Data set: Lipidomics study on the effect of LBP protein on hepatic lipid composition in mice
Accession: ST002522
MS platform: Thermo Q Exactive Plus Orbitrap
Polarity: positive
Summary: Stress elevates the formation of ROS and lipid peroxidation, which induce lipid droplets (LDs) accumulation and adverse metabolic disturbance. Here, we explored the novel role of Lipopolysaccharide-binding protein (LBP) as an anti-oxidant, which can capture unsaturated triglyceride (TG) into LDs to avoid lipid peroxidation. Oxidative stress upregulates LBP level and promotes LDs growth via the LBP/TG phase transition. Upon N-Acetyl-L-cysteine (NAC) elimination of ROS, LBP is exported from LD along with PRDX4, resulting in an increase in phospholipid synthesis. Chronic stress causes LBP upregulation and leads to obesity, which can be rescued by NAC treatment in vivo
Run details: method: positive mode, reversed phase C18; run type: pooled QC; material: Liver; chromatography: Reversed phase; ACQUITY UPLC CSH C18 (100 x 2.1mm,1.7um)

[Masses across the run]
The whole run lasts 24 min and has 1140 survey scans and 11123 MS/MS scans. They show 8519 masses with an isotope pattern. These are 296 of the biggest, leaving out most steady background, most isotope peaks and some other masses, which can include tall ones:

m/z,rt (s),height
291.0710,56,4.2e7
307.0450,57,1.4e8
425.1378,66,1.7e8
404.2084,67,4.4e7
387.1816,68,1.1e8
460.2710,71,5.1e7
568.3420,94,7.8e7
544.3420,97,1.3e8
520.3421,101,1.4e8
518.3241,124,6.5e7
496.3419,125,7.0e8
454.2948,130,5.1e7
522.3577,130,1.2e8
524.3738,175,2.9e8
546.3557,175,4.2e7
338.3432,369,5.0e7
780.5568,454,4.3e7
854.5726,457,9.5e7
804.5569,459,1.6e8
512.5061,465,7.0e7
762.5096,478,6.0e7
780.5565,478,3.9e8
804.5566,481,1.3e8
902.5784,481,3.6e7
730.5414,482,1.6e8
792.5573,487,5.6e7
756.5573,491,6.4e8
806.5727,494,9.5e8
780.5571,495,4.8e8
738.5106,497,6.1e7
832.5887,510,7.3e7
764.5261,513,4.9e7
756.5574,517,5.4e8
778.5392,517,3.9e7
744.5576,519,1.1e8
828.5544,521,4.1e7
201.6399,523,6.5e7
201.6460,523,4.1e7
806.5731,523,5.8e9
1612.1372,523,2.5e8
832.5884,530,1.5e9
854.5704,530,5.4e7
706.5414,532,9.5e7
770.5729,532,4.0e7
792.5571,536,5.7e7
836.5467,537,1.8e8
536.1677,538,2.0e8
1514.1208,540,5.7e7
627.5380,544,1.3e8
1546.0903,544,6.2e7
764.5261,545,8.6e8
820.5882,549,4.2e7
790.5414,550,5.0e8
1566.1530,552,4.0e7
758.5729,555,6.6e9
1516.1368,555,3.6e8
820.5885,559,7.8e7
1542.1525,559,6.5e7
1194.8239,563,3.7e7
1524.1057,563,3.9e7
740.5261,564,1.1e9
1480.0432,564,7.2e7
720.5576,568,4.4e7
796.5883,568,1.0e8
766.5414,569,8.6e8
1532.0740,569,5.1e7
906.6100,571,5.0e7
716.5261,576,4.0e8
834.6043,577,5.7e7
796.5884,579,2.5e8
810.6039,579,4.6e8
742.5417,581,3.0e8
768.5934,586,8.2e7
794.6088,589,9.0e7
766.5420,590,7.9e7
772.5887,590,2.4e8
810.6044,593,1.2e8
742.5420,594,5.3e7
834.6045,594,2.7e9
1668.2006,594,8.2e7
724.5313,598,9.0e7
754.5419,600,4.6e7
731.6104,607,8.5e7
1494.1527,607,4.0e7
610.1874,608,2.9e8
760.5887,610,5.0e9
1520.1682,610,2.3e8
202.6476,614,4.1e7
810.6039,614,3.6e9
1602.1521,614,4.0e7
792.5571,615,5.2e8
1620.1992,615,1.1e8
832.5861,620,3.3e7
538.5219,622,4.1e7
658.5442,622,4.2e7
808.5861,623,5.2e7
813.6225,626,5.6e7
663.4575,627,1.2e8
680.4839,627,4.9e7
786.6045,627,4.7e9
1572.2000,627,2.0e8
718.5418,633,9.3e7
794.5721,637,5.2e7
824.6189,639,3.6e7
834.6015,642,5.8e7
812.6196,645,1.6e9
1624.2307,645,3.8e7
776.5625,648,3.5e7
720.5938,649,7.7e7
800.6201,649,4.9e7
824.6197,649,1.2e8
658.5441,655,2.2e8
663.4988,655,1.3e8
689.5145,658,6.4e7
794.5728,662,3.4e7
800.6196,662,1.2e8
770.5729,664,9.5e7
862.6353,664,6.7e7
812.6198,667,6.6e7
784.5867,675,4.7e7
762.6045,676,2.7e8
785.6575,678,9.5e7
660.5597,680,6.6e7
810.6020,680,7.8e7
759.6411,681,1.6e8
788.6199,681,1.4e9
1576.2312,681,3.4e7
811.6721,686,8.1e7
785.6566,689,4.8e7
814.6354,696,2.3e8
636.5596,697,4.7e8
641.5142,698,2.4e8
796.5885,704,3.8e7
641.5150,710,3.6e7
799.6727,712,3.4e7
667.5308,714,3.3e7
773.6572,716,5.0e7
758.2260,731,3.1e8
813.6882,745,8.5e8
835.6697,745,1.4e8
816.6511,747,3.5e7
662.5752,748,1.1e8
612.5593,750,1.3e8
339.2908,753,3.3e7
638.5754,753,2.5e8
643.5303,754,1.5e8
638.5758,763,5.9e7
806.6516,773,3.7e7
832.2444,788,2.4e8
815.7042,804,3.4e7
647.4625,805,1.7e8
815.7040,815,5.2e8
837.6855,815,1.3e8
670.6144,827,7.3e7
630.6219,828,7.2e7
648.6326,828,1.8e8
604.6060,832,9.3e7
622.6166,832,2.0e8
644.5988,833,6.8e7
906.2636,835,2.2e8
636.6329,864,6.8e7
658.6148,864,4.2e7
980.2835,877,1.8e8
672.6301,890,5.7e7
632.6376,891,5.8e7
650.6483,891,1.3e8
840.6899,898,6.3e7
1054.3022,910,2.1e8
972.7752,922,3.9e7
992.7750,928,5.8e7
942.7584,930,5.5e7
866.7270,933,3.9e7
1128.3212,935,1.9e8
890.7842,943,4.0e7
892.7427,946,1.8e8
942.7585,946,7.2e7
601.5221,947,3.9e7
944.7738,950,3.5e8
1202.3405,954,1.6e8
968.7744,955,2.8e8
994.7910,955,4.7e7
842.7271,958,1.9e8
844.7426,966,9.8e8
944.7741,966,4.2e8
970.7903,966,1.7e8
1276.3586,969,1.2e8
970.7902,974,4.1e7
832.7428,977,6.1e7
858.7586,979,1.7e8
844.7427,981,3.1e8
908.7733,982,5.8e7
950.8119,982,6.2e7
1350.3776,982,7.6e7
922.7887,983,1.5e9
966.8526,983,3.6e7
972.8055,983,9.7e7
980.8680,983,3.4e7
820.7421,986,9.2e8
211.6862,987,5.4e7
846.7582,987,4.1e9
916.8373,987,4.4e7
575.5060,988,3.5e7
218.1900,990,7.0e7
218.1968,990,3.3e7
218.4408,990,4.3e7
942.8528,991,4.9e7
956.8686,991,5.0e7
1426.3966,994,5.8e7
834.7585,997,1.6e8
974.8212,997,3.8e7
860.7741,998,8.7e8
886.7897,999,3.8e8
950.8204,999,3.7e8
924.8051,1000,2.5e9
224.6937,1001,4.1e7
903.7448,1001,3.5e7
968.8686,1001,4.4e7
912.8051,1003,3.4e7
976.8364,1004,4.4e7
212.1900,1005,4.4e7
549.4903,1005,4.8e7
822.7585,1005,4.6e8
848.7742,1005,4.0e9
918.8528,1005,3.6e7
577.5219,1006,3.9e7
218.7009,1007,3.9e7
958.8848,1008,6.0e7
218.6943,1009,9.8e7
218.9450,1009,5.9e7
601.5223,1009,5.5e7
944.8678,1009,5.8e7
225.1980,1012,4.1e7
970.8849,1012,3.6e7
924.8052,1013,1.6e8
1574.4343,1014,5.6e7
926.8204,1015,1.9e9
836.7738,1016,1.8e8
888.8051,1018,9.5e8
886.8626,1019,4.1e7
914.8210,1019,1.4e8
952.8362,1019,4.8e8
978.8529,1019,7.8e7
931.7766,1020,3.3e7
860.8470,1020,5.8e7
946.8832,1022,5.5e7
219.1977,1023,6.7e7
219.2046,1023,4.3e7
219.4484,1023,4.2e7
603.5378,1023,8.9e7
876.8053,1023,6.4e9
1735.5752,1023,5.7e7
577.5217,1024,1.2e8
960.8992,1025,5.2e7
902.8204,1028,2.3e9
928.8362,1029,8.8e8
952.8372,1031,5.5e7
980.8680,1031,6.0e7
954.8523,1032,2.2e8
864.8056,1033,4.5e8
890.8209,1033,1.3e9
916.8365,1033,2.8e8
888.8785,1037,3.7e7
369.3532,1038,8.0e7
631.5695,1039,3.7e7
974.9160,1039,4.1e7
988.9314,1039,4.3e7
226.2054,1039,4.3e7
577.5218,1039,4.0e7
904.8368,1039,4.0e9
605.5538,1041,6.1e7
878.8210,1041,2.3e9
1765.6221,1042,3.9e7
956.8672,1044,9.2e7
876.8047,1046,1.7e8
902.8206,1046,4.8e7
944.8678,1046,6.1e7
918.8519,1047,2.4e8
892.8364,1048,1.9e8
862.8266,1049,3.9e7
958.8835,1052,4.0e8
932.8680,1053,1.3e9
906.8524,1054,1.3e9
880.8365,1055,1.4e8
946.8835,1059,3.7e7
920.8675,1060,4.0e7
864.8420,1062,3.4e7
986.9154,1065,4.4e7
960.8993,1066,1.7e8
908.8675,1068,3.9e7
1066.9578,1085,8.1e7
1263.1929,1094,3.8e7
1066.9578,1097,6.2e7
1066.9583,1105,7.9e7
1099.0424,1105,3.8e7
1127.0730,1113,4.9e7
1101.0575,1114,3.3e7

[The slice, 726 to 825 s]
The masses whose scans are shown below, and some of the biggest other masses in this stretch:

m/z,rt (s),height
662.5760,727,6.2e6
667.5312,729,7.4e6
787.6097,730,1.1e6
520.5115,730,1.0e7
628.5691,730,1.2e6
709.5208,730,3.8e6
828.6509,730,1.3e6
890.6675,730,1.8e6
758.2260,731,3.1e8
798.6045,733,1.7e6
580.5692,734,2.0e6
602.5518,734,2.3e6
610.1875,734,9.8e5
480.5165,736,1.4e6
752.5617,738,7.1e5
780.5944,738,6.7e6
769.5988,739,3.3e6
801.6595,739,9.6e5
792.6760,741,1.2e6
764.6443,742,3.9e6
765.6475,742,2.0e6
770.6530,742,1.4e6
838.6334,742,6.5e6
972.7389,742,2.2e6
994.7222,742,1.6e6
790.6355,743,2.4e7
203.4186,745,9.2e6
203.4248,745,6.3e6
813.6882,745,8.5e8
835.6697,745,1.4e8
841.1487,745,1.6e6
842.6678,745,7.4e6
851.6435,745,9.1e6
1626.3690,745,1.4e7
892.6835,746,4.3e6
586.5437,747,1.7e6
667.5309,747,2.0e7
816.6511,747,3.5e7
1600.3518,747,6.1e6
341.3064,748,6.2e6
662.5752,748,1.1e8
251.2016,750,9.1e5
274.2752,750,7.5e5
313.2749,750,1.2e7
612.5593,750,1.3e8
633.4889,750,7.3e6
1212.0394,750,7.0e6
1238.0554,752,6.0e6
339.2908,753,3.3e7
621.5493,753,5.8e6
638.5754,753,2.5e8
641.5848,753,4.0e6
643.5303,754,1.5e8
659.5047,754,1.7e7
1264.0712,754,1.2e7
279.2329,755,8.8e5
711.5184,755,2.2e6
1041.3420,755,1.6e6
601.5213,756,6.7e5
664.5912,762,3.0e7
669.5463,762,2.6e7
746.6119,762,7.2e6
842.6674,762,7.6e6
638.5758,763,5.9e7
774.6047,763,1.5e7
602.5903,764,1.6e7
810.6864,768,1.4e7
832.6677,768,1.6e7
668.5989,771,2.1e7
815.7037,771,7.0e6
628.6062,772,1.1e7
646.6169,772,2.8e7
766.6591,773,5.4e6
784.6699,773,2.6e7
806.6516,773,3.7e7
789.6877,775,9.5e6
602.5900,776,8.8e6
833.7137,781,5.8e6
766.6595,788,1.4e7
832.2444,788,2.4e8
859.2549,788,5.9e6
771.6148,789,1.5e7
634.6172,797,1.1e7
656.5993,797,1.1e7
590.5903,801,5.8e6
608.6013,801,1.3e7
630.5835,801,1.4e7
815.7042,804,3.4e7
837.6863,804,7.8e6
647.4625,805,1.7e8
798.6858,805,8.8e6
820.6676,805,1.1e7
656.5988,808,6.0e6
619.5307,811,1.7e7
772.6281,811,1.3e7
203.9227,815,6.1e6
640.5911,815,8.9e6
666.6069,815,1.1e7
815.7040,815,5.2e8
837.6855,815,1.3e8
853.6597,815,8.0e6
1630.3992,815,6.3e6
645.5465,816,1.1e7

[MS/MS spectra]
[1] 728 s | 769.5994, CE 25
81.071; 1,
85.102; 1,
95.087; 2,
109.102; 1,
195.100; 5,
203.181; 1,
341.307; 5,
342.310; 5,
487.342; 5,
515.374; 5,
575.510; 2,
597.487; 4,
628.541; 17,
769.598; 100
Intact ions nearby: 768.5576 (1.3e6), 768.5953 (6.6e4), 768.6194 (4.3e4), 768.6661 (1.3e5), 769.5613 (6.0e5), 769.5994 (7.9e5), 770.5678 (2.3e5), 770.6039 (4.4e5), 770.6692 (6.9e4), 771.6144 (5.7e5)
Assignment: Best ion formula, uncertain: C46H82NaO7+. This scan alone may not settle the call.

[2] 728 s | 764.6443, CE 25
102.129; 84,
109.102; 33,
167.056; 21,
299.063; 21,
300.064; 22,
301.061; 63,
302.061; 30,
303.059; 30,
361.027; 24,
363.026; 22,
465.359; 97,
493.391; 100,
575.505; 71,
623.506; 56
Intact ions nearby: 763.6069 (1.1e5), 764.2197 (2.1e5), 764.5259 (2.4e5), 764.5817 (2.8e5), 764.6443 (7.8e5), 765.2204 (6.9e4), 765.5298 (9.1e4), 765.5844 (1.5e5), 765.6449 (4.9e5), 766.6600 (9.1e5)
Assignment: Best ion formula, uncertain: C46H86NO7+.

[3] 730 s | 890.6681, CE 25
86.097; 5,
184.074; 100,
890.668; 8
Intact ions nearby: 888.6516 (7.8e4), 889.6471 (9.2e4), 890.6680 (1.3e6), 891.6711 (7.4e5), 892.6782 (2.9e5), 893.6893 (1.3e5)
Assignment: Lipid PC 44:6 (C52H92NO8P, [M+H]+); chains and positions are not fixed.
Annotated peaks:
  86.097 C5H12N+
  184.074 C5H15NO4P+
  890.668 precursor

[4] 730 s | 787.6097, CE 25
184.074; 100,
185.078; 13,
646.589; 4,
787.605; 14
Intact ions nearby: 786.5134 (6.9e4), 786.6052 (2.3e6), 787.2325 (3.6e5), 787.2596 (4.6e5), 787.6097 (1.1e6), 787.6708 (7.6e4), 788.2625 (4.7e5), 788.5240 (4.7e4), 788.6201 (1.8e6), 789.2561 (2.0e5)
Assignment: Composition C44H85NO8P+; not identified further. Class: Glycerophospholipids. What was isolated is the M+1 isotope of that ion.

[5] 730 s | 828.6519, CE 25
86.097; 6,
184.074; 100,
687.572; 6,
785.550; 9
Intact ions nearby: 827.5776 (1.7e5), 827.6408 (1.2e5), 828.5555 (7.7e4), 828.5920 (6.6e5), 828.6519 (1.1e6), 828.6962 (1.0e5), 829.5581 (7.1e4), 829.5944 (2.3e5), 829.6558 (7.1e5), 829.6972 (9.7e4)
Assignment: Composition C47H91NO8P+; not identified further. Class: Glycerophospholipids.
Annotated peaks:
  86.097 C5H12N+
  184.074 C5H15NO4P+
  687.572 C40H80O6P+ loss of C7H11NO2

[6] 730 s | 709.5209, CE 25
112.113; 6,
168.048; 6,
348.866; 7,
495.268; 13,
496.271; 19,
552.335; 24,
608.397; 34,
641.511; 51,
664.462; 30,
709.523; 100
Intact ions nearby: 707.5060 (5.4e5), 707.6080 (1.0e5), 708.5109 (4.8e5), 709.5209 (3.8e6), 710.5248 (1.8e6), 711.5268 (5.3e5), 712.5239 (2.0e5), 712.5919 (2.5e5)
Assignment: Best ion formula, uncertain: C43H74KO5+. Another ion of the same compound would help confirm this.

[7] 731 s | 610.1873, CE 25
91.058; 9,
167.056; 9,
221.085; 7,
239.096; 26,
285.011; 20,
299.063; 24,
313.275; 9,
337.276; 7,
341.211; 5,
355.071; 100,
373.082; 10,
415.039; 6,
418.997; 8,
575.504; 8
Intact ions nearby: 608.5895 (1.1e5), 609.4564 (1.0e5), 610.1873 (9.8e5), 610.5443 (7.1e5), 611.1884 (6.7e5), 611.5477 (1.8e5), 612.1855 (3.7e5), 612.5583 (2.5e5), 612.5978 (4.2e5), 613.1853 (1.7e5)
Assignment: Likely siloxane background ion.

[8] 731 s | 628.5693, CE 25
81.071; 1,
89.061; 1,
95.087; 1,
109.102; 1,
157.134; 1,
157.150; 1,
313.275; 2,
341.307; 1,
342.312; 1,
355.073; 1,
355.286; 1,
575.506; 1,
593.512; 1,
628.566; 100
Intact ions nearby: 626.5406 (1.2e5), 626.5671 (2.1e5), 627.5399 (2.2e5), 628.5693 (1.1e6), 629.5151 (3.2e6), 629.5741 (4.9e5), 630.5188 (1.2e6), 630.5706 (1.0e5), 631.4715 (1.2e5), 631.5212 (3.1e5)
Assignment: Composition C39H75NNaO3+; not identified further. Class: Sphingolipids. Another ion of the same compound would help confirm this.
Annotated peaks:
  81.071 C6H9+
  95.087 C7H11+
  109.102 C8H13+
  341.307 C21H41O3+
  628.566 precursor

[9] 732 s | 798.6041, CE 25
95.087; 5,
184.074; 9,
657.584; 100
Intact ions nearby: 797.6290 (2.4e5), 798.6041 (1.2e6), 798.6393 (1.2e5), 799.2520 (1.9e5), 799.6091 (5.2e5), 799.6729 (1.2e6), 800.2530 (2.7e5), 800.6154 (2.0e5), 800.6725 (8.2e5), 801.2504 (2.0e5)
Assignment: Composition C45H85NO8P+; not identified further.

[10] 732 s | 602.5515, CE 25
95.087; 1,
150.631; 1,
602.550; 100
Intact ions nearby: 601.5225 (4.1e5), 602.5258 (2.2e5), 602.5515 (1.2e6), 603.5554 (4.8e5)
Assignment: Composition C37H73NNaO3+; not identified further. Another ion of the same compound would help confirm this.

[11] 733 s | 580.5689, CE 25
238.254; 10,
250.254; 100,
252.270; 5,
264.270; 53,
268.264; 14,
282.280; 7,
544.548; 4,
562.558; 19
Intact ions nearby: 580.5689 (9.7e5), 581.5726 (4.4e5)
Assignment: Cer 37:1;O2, C37H73NO3, [M+H]+; ceramide by its class-specific fragments.
Annotated peaks:
  250.254 C17H32N+
  252.270 C17H34N+
  264.270 C18H34N+
  544.548 C37H70NO+ loss of 2 H2O
  562.558 C37H72NO2+ loss of H2O

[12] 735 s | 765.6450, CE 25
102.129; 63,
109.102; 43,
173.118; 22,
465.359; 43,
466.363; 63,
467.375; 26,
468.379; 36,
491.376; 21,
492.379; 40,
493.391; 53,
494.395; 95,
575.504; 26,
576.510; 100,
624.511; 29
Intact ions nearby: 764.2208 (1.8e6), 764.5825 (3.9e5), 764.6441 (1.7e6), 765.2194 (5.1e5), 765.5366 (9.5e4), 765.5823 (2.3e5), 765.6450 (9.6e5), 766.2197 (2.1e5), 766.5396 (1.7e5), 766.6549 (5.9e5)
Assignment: Best ion formula, uncertain: C46H86NO7+. What was isolated is the M+1 isotope of that ion.

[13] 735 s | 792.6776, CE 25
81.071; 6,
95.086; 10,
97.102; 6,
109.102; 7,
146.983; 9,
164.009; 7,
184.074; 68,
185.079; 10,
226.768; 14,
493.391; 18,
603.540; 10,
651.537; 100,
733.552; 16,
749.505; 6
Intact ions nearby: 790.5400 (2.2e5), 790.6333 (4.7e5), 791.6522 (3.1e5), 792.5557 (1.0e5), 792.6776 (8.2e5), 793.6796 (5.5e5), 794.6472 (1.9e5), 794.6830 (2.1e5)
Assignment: Fragments with one fitting formula: 109.102 C8H13+, 97.102 C7H13+, 95.086 C7H11+, 81.071 C6H9+.

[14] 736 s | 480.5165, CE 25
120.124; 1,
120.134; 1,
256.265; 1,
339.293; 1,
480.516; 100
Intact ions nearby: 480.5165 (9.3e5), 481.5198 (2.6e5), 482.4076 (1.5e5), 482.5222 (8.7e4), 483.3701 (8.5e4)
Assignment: Composition C32H66NO+; not identified further. This scan alone may not settle the call.

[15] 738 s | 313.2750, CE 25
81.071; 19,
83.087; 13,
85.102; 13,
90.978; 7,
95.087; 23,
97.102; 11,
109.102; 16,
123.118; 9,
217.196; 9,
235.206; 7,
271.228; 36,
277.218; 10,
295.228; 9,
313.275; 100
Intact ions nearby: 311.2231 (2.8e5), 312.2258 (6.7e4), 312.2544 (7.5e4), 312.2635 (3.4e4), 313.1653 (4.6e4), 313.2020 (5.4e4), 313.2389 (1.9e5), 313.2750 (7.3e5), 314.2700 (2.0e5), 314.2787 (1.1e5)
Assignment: Composition C19H37O3+; not identified further.
Annotated peaks:
  81.071 C6H9+
  83.087 C6H11+
  85.102 C6H13+
  95.087 C7H11+
  97.102 C7H13+
  109.102 C8H13+
  123.118 C9H15+ loss of C10H22O3
  217.196 C16H25+
  313.275 precursor

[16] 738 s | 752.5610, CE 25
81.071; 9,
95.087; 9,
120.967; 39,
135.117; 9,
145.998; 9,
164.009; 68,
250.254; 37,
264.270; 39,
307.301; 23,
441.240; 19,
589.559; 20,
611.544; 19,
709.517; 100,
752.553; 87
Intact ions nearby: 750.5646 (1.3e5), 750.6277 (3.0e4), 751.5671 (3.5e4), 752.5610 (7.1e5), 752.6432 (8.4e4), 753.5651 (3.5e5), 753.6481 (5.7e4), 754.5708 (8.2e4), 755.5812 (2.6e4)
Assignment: Losses from the precursor: C2H8NO4P to 611.544. Fragments with one fitting formula: 135.117 C10H15+, 95.087 C7H11+, 81.071 C6H9+.

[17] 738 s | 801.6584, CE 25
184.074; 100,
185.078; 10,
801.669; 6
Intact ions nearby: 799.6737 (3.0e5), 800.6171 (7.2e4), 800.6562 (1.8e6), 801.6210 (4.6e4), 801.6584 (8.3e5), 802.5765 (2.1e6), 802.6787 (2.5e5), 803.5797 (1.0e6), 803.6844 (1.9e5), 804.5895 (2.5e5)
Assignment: Probably PC O-38:2, C46H90NO7P, as [M+H]+. What was isolated is the M+1 isotope of that ion.

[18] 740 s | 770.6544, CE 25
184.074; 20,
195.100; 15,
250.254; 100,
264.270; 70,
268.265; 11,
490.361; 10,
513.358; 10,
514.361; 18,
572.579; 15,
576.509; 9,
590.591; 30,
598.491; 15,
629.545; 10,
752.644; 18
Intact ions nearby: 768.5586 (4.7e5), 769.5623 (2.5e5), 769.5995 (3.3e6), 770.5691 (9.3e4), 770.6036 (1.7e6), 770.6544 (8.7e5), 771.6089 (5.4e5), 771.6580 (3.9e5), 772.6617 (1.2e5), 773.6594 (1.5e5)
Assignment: Ion C45H88NO8+, likely [M+H]+ of C45H87NO8; structure open. Class: Sphingolipids.
Annotated peaks:
  250.254 C17H32N+
  268.265 C17H34NO+
  572.579 C39H74NO+ loss of C6H14O7
  590.591 C39H76NO2+ loss of C6H12O6
  752.644 C45H86NO7+ loss of H2O

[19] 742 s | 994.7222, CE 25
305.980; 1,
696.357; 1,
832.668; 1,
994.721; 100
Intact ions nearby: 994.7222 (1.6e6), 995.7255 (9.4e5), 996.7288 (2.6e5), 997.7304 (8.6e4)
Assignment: Composition C54H101NNaO13+; not identified further. Another ion of the same compound would help confirm this.

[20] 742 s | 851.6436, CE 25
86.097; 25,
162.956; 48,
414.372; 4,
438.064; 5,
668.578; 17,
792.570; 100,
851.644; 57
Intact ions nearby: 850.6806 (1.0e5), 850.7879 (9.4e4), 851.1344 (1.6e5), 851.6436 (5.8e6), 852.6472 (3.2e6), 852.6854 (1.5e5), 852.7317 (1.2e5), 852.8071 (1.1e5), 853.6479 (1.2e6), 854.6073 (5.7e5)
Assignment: Lipid SM 42:2;O2 (C47H93N2O6P, [M+K]+); chains and positions are not fixed. Another ion of the same compound would help confirm this.
Annotated peaks:
  86.097 C5H12N+
  162.956 C2H5KO4P+
  792.570 C44H84KNO6P+ loss of C3H9N
  851.644 precursor

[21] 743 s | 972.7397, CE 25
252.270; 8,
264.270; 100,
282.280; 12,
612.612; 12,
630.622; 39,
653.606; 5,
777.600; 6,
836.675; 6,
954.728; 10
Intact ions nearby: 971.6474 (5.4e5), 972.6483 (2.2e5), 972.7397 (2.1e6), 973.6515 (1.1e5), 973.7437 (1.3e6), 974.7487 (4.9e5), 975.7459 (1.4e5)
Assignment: Composition C54H102NO13+; not identified further.

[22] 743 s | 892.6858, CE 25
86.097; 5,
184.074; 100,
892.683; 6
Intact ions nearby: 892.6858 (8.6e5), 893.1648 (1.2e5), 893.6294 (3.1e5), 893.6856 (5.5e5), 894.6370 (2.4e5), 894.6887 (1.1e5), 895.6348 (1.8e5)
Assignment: Level 3: PC 44:5 | C52H94NO8P | [M+H]+. Sum composition; the individual chains are not resolved.
Annotated peaks:
  86.097 C5H12N+
  184.074 C5H15NO4P+
  892.683 precursor

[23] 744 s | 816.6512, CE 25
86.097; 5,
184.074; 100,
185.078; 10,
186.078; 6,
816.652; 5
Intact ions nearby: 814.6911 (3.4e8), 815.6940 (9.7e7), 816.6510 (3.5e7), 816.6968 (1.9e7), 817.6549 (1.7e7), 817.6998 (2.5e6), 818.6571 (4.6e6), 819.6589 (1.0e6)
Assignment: phosphatidylcholine; PC 38:1; C46H90NO8P; [M+H]+. Sum composition; the individual chains are not resolved.
Annotated peaks:
  86.097 C5H12N+
  184.074 C5H15NO4P+
  816.652 precursor

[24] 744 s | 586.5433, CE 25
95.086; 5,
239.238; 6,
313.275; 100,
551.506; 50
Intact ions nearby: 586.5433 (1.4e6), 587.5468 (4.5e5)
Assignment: Fragments are those of a diacylglycerol. Mass fits DG 16:0_16:0, C35H68O5, as [M+NH4]+. The spectrum gives chain length, not branching or attachment site.
Annotated peaks:
  95.086 C7H11+

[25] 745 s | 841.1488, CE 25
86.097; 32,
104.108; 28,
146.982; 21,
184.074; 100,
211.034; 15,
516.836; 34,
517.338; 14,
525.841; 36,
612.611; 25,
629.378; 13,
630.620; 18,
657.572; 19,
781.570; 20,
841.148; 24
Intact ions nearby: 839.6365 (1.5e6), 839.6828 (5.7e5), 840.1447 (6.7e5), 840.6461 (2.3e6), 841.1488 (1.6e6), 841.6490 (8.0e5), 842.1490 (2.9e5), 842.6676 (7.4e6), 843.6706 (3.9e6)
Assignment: Fragments with one fitting formula: 104.108 C5H14NO+, 86.097 C5H12N+. Possible markers: 104.108 (choline).

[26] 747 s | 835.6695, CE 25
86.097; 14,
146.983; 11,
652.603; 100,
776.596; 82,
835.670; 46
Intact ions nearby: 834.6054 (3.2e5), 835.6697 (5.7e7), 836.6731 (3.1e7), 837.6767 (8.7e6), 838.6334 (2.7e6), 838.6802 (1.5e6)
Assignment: Appears at about the same time as scan 20, and the two masses fit one molecule, C47H93N2O6P, as [M+K]+ there and [M+Na]+ here. Lipid SM 42:2;O2 (C47H93N2O6P, [M+Na]+); chains and positions are not fixed.
Annotated peaks:
  86.097 C5H12N+
  146.983 C2H5NaO4P+
  652.603 C42H79NNaO2+ loss of C5H14NO4P
  776.596 C44H84NNaO6P+ loss of C3H9N
  835.670 precursor

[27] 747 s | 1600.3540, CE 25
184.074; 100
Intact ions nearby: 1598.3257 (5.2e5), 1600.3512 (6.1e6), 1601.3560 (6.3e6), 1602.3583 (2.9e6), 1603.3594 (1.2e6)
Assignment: Probably SM 40:0;O2, C45H93N2O6P, as [2M+Na]+. Another ion of the same compound would help confirm this.

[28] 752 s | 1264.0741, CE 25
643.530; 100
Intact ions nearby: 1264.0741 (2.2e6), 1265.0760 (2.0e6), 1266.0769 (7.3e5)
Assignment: Composition C78H144NaO10+; not identified further. Another ion of the same compound would help confirm this. Much of the strong signal is not assigned to this ion.

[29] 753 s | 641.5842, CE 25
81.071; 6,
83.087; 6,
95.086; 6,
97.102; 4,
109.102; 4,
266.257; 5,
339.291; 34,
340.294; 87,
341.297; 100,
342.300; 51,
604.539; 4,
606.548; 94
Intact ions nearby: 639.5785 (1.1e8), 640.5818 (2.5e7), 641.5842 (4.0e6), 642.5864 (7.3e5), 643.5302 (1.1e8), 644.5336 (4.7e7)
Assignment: Losses from the precursor: H2O + NH3 to 606.548. Fragments with one fitting formula: 95.086 C7H11+, 83.087 C6H11+, 81.071 C6H9+.

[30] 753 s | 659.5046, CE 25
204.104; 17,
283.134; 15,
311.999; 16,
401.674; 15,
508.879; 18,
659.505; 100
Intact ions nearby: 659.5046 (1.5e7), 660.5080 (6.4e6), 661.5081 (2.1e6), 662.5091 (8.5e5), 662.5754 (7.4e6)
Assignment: Composition C39H72KO5+; not identified further. Another ion of the same compound would help confirm this.

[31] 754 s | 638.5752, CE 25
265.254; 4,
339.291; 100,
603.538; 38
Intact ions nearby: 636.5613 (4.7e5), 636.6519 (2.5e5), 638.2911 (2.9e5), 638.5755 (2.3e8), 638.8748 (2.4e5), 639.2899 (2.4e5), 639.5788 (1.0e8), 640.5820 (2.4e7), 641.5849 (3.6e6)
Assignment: Appears at about the same time as scan 30, and the two masses fit one molecule, C39H72O5, as [M+K]+ there and [M+NH4]+ here. diacylglycerol; DG 18:1_18:1; C39H72O5; [M+NH4]+.
Annotated peaks:
  265.254 C18H33O+
  603.538 C39H71O4+ loss of H2O + NH3

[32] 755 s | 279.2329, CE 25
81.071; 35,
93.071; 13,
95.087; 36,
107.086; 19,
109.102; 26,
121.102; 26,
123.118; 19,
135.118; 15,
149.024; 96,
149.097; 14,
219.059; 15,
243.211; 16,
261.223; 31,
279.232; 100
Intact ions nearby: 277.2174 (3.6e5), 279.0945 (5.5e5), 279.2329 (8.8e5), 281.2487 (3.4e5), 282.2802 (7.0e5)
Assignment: Composition C18H31O2+; not identified further. Class: Fatty Acyls.
Annotated peaks:
  81.071 C6H9+ loss of C12H22O2
  93.071 C7H9+ loss of C11H22O2
  95.087 C7H11+ loss of C11H20O2
  107.086 C8H11+ loss of C10H20O2
  109.102 C8H13+ loss of C10H18O2
  121.102 C9H13+ loss of C9H18O2
  123.118 C9H15+ loss of C9H16O2
  135.118 C10H15+ loss of C8H16O2
  149.097 C10H13O+ loss of C8H18O
  261.223 C18H29O+ loss of H2O
  279.232 precursor

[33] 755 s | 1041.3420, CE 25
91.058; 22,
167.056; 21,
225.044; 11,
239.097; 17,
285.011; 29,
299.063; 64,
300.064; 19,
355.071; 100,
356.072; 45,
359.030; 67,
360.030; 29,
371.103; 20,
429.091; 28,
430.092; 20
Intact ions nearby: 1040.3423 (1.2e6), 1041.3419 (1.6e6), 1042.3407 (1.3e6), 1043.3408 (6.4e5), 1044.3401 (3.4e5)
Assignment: Likely siloxane background ion.

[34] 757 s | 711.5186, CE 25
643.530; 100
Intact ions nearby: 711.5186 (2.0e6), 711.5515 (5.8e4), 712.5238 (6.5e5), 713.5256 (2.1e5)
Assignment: Formula candidates: C39H71N2O9+ 0.64.

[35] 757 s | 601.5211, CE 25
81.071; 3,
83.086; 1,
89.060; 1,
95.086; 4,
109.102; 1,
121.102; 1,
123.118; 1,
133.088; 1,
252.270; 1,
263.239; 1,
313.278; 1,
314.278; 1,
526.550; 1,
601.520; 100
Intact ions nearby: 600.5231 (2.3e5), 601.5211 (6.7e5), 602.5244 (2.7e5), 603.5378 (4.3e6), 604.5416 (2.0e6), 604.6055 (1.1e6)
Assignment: Fragments with one fitting formula: 133.088 C6H13O3+, 123.118 C9H15+, 121.102 C9H13+, 109.102 C8H13+, 95.086 C7H11+, 89.060 C4H9O2+, 83.086 C6H11+, 81.071 C6H9+. Possible markers: 133.088 (polyethylene glycol unit), 89.060 (polyethylene glycol unit).

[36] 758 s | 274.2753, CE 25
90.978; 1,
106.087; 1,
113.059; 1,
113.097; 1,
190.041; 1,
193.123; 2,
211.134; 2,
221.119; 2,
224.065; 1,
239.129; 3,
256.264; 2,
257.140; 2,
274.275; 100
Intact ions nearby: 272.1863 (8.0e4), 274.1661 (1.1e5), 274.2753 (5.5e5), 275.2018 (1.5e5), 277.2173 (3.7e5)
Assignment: Best ion formula, uncertain: C16H36NO2+.

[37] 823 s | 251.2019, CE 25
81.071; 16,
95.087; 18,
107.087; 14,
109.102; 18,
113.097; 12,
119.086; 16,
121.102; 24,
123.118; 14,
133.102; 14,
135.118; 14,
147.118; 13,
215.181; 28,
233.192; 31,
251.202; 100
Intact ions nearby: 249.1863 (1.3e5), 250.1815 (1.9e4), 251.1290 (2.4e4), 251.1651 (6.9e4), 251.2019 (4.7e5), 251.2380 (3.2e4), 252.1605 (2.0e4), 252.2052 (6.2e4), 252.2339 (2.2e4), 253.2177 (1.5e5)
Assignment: Composition C16H27O2+; not identified further.
Annotated peaks:
  81.071 C6H9+ loss of C10H18O2
  95.087 C7H11+ loss of C9H16O2
  107.087 C8H11+ loss of C8H16O2
  109.102 C8H13+ loss of C8H14O2
  113.097 C7H13O+ loss of C9H14O
  119.086 C9H11+ loss of C7H16O2
  121.102 C9H13+ loss of C7H14O2
  123.118 C9H15+ loss of C7H12O2
  133.102 C10H13+ loss of C6H14O2
  135.118 C10H15+ loss of C6H12O2
  147.118 C11H15+ loss of C5H12O2
  215.181 C16H23+ loss of 2 H2O
  233.192 C16H25O+ loss of H2O
  251.202 precursor

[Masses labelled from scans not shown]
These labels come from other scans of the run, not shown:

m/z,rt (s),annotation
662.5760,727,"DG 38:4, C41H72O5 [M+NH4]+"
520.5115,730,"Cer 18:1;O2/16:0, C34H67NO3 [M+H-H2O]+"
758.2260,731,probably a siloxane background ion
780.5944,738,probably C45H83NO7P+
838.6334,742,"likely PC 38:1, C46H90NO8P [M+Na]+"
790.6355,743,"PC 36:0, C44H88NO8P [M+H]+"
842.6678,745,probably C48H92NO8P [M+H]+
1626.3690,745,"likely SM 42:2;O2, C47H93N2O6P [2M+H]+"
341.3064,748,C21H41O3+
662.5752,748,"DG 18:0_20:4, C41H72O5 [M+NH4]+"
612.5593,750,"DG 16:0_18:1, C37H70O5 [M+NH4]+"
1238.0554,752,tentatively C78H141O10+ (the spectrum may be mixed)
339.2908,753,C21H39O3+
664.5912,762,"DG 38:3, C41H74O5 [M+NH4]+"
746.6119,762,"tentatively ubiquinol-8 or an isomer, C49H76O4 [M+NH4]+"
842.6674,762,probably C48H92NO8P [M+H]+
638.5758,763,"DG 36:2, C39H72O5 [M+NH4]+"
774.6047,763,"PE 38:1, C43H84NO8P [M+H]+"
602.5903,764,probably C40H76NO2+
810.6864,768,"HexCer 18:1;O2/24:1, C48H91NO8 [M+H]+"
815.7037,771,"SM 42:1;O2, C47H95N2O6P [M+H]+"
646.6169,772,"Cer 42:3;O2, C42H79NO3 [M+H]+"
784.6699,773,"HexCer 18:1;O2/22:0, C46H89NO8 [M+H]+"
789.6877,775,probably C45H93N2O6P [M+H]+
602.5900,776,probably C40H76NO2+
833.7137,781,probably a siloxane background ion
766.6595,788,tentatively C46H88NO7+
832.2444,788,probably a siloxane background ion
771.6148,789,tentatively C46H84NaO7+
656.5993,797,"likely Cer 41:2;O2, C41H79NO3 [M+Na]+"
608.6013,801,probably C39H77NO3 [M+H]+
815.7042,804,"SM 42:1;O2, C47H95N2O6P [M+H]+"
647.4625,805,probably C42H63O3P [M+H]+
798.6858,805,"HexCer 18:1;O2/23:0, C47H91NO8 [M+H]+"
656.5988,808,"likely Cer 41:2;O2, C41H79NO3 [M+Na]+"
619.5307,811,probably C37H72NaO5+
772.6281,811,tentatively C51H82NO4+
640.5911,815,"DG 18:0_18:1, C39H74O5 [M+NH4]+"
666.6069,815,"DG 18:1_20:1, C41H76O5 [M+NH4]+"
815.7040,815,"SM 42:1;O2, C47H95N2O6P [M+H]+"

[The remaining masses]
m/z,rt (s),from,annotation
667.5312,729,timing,probably [M+Na]+ of the molecule that gives 662.5760 (DG 38:4)
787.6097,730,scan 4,perhaps an isotope peak of C44H85NO8P+
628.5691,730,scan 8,probably C39H75NNaO3+
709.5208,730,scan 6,tentatively C43H74KO5+
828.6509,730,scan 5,C47H91NO8P+
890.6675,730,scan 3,"PC 44:6, C52H92NO8P [M+H]+"
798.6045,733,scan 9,probably C45H85NO8P+
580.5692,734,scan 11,"Cer 37:1;O2, C37H73NO3 [M+H]+"
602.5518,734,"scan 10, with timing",probably [M+Na]+ of the molecule that gives 580.5692 (Cer 37:1;O2)
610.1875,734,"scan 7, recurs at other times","probably a siloxane background ion (perhaps background, or a peak's tail)"
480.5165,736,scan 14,probably C32H66NO+
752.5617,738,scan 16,unassigned
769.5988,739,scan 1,tentatively C46H82NaO7+
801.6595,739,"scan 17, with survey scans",probably an isotope peak of 800.6564
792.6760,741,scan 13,unassigned
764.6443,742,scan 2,tentatively C46H86NO7+
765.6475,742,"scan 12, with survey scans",probably an isotope peak of 764.6443
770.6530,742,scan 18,probably C45H87NO8 [M+H]+
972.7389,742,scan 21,probably C54H102NO13+
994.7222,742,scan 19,probably C54H101NNaO13+
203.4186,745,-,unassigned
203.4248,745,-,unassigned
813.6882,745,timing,probably [M+H]+ of the molecule that gives 835.6697 (SM 42:2;O2)
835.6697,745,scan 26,"SM 42:2;O2, C47H93N2O6P [M+Na]+"
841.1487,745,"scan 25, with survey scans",probably an isotope peak of 840.6452
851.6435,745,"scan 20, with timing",probably [M+K]+ of the molecule that gives 835.6697 (SM 42:2;O2)
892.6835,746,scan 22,"PC 44:5, C52H94NO8P [M+H]+"
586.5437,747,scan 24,"DG 16:0_16:0, C35H68O5 [M+NH4]+"
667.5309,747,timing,probably [M+Na]+ of the molecule that gives 662.5752 (DG 18:0_20:4)
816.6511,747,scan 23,"PC 38:1, C46H90NO8P [M+H]+"
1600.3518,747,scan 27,"likely SM 40:0;O2, C45H93N2O6P [2M+Na]+"
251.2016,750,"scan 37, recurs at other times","C16H27O2+ (perhaps background, or a peak's tail)"
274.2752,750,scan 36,tentatively C16H36NO2+
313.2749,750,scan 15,C19H37O3+
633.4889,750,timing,probably [M+K]+ of the molecule that gives 612.5593 (DG 16:0_18:1)
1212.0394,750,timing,probably [2M+Na]+ of the molecule that gives 612.5593 (DG 16:0_18:1)
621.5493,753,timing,probably [M+H]+ of the molecule that gives 638.5754 (DG 18:1_18:1)
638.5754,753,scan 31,"DG 18:1_18:1, C39H72O5 [M+NH4]+"
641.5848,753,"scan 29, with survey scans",probably an isotope peak of 638.5754
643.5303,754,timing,probably [M+Na]+ of the molecule that gives 638.5754 (DG 18:1_18:1)
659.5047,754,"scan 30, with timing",probably [M+K]+ of the molecule that gives 638.5754 (DG 18:1_18:1)
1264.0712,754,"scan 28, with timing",probably [2M+Na]+ of the molecule that gives 638.5754 (DG 18:1_18:1)
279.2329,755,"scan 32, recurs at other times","C18H31O2+ (perhaps background, or a peak's tail)"
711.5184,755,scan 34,unassigned
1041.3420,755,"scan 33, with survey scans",probably an isotope peak of 1040.3420
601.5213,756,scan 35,unassigned
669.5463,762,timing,probably [M+Na]+ of the molecule that gives 664.5912 (DG 38:3)
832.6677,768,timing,probably [M+Na]+ of the molecule that gives 810.6864 (HexCer 18:1;O2/24:1)
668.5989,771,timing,probably [M+Na]+ of the molecule that gives 646.6169 (Cer 42:3;O2)
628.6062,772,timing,probably [M+H-H2O]+ of the molecule that gives 646.6169 (Cer 42:3;O2)
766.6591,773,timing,probably [M+H-H2O]+ of the molecule that gives 784.6699 (HexCer 18:1;O2/22:0)
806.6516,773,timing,probably [M+Na]+ of the molecule that gives 784.6699 (HexCer 18:1;O2/22:0)
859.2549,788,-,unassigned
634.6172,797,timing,probably [M+H]+ of the molecule that gives 656.5993 (likely Cer 41:2;O2)
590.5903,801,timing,probably [M+H-H2O]+ of the molecule that gives 608.6013 (C39H77NO3)
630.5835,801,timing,probably [M+Na]+ of the molecule that gives 608.6013 (C39H77NO3)
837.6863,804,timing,probably [M+Na]+ of the molecule that gives 815.7042 (SM 42:1;O2)
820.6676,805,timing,probably [M+Na]+ of the molecule that gives 798.6858 (HexCer 18:1;O2/23:0)
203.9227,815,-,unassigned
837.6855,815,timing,probably [M+Na]+ of the molecule that gives 815.7040 (SM 42:1;O2)
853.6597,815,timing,probably [M+K]+ of the molecule that gives 815.7040 (SM 42:1;O2)
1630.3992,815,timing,probably [2M+H]+ of the molecule that gives 815.7040 (SM 42:1;O2)
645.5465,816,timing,probably [M+Na]+ of the molecule that gives 640.5911 (DG 18:0_18:1)

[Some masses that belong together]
- At 727 s, 2 masses probably come from one molecule, DG 38:4 (C41H72O5): 662.5760 [M+NH4]+ and 667.5312 [M+Na]+.
- At 734 s, 2 masses probably come from one molecule, Cer 37:1;O2 (C37H73NO3): 580.5692 [M+H]+ and 602.5518 [M+Na]+.
- At 745 s, 3 masses probably come from one molecule, SM 42:2;O2 (C47H93N2O6P): 835.6697 [M+Na]+, 813.6882 [M+H]+ and 851.6435 [M+K]+.
- At 748 s, 2 masses probably come from one molecule, DG 18:0_20:4 (C41H72O5): 662.5752 [M+NH4]+ and 667.5309 [M+Na]+.
- At 750 s, 3 masses probably come from one molecule, DG 16:0_18:1 (C37H70O5): 612.5593 [M+NH4]+, 633.4889 [M+K]+ and 1212.0394 [2M+Na]+.
- At 753 s, 5 masses probably come from one molecule, DG 18:1_18:1 (C39H72O5): 638.5754 [M+NH4]+, 621.5493 [M+H]+, 643.5303 [M+Na]+, 659.5047 [M+K]+ and 1264.0712 [2M+Na]+.
- At 762 s, 2 masses probably come from one molecule, DG 38:3 (C41H74O5): 664.5912 [M+NH4]+ and 669.5463 [M+Na]+.
- At 768 s, 2 masses probably come from one molecule, HexCer 18:1;O2/24:1 (C48H91NO8): 810.6864 [M+H]+ and 832.6677 [M+Na]+.
- At 772 s, 3 masses probably come from one molecule, Cer 42:3;O2 (C42H79NO3): 646.6169 [M+H]+, 668.5989 [M+Na]+ and 628.6062 [M+H-H2O]+.
- At 773 s, 3 masses probably come from one molecule, HexCer 18:1;O2/22:0 (C46H89NO8): 784.6699 [M+H]+, 806.6516 [M+Na]+ and 766.6591 [M+H-H2O]+.
- At 797 s, 2 masses probably come from one molecule, likely Cer 41:2;O2 (C41H79NO3): 656.5993 [M+Na]+ and 634.6172 [M+H]+.
- At 801 s, 3 masses probably come from one molecule, C39H77NO3: 608.6013 [M+H]+, 630.5835 [M+Na]+ and 590.5903 [M+H-H2O]+.
- At 804 s, 2 masses probably come from one molecule, SM 42:1;O2 (C47H95N2O6P): 815.7042 [M+H]+ and 837.6863 [M+Na]+.
- At 805 s, 2 masses probably come from one molecule, HexCer 18:1;O2/23:0 (C47H91NO8): 798.6858 [M+H]+ and 820.6676 [M+Na]+.
- At 815 s, 4 masses probably come from one molecule, SM 42:1;O2 (C47H95N2O6P): 815.7040 [M+H]+, 837.6855 [M+Na]+, 853.6597 [M+K]+ and 1630.3992 [2M+H]+.
- At 815 s, 2 masses probably come from one molecule, DG 18:0_18:1 (C39H74O5): 640.5911 [M+NH4]+ and 645.5465 [M+Na]+.